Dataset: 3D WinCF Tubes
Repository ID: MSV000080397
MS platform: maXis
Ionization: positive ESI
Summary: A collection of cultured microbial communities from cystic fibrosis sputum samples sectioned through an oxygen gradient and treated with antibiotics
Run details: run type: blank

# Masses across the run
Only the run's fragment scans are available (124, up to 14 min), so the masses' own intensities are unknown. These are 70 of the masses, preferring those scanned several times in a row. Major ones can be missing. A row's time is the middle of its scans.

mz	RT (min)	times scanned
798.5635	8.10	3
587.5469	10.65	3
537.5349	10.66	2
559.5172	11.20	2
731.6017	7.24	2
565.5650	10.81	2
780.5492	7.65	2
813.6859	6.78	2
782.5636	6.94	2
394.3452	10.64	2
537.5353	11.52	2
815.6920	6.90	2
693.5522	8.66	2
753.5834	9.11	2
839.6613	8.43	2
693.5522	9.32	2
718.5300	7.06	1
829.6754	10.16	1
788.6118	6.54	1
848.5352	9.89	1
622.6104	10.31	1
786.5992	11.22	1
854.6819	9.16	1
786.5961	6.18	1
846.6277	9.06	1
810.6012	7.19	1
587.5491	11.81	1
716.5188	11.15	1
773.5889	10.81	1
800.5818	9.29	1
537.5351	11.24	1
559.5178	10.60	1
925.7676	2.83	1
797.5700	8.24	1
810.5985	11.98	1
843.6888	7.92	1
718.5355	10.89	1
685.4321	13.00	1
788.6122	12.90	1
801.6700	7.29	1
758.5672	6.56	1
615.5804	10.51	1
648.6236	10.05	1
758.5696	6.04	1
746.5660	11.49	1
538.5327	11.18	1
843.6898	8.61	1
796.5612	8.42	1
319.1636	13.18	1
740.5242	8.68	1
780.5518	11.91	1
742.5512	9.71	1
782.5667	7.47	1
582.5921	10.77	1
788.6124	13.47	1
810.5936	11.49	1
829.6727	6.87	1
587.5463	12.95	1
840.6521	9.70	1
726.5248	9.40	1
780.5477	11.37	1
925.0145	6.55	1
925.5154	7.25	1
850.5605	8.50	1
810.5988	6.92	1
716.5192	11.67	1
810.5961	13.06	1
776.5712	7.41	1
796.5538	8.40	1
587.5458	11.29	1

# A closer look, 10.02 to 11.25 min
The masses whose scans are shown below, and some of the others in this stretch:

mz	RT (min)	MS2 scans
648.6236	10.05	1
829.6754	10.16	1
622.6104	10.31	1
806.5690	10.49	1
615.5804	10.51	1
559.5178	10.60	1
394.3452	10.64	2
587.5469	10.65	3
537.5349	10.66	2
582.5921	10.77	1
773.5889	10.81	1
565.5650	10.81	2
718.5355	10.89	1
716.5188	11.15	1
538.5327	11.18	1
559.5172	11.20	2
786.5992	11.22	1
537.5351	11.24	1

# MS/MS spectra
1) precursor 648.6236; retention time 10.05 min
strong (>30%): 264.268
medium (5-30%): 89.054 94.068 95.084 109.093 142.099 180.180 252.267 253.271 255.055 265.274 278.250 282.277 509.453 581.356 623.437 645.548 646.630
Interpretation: A weak lead: Cer 42:2;O2, C42H81NO3, [M+H]+.
Annotated peaks: 282.277 = C18H36NO+; 264.268 = C18H34N+; 252.267 = C17H34N+; 95.084 = C7H11+

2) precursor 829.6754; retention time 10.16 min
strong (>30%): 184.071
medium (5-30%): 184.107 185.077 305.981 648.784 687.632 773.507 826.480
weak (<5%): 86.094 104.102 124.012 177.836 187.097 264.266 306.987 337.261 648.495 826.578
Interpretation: Best ion formula, uncertain: C47H94N2O7P+.
Annotated peaks: 648.495 = C35H71NO7P+; 264.266 = C18H34N+; 184.107 = C6H19NO3P+

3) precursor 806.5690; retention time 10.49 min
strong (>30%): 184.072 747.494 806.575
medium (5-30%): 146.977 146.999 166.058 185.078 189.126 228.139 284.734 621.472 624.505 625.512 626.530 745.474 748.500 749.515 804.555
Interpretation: Likely formula C46H80NO8P ([M+H]+, ion C46H81NO8P+).
Annotated peaks: 806.575 = precursor; 749.515 = C43H74O8P+; 747.494 = C43H72O8P+; 624.505 = C37H71NO4P+; 228.139 = C15H18NO+; 189.126 = C13H17O+

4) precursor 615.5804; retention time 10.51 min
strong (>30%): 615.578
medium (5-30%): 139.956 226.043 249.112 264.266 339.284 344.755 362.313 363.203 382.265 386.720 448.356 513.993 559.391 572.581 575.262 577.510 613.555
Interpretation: Best ion formula, uncertain: C38H76N2NaO2+. This ion alone may not settle the call. Much of the strong signal is not assigned to this ion.

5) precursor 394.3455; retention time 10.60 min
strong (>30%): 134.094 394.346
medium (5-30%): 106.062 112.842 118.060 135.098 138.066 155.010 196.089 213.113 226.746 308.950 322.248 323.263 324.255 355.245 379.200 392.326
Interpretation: Best ion formula, uncertain: C28H44N+.

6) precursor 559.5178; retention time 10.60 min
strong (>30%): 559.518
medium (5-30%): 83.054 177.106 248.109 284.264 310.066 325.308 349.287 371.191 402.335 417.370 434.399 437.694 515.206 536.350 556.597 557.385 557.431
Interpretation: Best ion formula, uncertain: C34H68N2NaO2+. This ion alone may not settle the call.

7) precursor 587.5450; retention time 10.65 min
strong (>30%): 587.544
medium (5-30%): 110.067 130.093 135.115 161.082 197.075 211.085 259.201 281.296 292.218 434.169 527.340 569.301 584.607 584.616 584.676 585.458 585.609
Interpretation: Best ion formula, uncertain: C36H72N2NaO2+. This ion alone may not settle the call.

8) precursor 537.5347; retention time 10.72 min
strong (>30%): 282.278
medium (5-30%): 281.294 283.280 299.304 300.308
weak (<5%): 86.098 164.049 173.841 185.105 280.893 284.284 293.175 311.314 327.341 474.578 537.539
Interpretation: Tentatively N-[2-(hexadecanoylamino)ethyl]hexadecanamide, CCCCCCCCCCCCCCCC(=O)NCCNC(=O)CCCCCCCCCCCCCCC or a related isomer (C34H68N2O2, [M+H]+).
Annotated peaks: 537.539 = precursor; 299.304 = C18H39N2O+; 282.278 = C18H36NO+; 281.294 = C18H37N2+

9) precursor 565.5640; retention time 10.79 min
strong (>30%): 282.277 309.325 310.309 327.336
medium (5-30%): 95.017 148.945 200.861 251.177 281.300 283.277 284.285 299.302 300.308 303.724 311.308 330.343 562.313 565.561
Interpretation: Likely N-[2-(hexadecanoylamino)ethyl]octadecanamide, CCCCCCCCCCCCCCCCCC(=O)NCCNC(=O)CCCCCCCCCCCCCCC or a close isomer (C36H72N2O2, [M+H]+). Likely class: Fatty Acyls. A better scan would help confirm this.
Annotated peaks: 565.561 = precursor; 327.336 = C20H43N2O+; 310.309 = C20H40NO+; 309.325 = C20H41N2+; 299.302 = C18H39N2O+; 282.277 = C18H36NO+

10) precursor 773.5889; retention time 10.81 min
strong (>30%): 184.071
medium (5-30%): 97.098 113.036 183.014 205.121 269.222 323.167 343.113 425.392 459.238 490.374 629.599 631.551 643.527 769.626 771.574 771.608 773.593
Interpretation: Best ion formula, uncertain: C43H83NO8P+.

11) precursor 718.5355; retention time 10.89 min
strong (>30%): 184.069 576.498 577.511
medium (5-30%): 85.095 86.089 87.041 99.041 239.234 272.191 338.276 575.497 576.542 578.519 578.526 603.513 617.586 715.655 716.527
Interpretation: Ion formula C39H77NO8P+; adduct and structure open. Likely class: Glycerophospholipids.
Annotated peaks: 578.526 = C33H73NO4P+; 576.498 = C36H66NO4+; 239.234 = C16H31O+

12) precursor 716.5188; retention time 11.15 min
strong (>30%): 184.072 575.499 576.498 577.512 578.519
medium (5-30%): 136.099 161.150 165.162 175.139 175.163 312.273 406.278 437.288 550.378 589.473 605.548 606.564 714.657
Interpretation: Best ion formula, uncertain: C39H75NO8P+. Likely class: Glycerophospholipids.
Annotated peaks: 589.473 = C37H66O3P+; 576.498 = C36H66NO4+; 575.499 = C37H67O4+; 165.162 = C12H21+

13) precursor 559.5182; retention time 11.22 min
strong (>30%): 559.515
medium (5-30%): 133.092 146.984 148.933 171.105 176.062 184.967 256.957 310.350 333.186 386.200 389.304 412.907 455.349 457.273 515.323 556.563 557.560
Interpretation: Best ion formula, uncertain: C34H68N2NaO2+. This ion alone may not settle the call.

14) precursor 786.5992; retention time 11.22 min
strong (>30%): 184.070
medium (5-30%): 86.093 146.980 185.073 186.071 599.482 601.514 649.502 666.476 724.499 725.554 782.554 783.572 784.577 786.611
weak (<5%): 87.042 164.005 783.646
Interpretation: Ion formula C44H85NO8P+; adduct and structure open.

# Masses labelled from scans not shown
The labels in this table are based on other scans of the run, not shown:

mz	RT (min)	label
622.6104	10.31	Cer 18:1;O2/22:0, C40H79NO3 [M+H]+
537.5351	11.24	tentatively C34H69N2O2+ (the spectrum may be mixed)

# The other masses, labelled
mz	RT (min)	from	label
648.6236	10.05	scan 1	tentatively Cer 42:2;O2, C42H81NO3 [M+H]+
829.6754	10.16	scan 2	tentatively C47H94N2O7P+
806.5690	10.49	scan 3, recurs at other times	probably C46H80NO8P [M+H]+ (perhaps background, or a peak's tail)
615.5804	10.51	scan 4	tentatively C38H76N2NaO2+ (the spectrum may be mixed)
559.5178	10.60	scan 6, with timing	probably [M+Na]+ of the molecule that gives 537.5349 (tentatively N-[2-(hexadecanoylamino)ethyl]hexadecanamide or an isomer), usually a lab contaminant
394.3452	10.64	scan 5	tentatively C28H44N+
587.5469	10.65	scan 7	tentatively C36H72N2NaO2+
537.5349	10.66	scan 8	tentatively N-[2-(hexadecanoylamino)ethyl]hexadecanamide or an isomer, C34H68N2O2 [M+H]+, usually a lab contaminant
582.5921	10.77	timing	probably [M+NH4]+ of the molecule that gives 565.5650 (likely N-[2-(hexadecanoylamino)ethyl]octadecanamide or an isomer), usually a lab contaminant
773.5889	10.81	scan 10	perhaps an isotope peak of C43H83NO8P+
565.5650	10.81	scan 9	likely N-[2-(hexadecanoylamino)ethyl]octadecanamide or an isomer, C36H72N2O2 [M+H]+, usually a lab contaminant
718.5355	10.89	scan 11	C39H77NO8P+
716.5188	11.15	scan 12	tentatively C39H75NO8P+
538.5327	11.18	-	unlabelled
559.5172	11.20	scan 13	tentatively C34H68N2NaO2+
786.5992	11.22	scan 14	probably C44H85NO8P+

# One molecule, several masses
- At 10.66 min, 2 masses probably come from one molecule, tentatively N-[2-(hexadecanoylamino)ethyl]hexadecanamide or an isomer (C34H68N2O2), usually a lab contaminant: 537.5349 [M+H]+ and 559.5178 [M+Na]+.
- At 10.81 min, 2 masses probably come from one molecule, likely N-[2-(hexadecanoylamino)ethyl]octadecanamide or an isomer (C36H72N2O2), usually a lab contaminant: 565.5650 [M+H]+ and 582.5921 [M+NH4]+.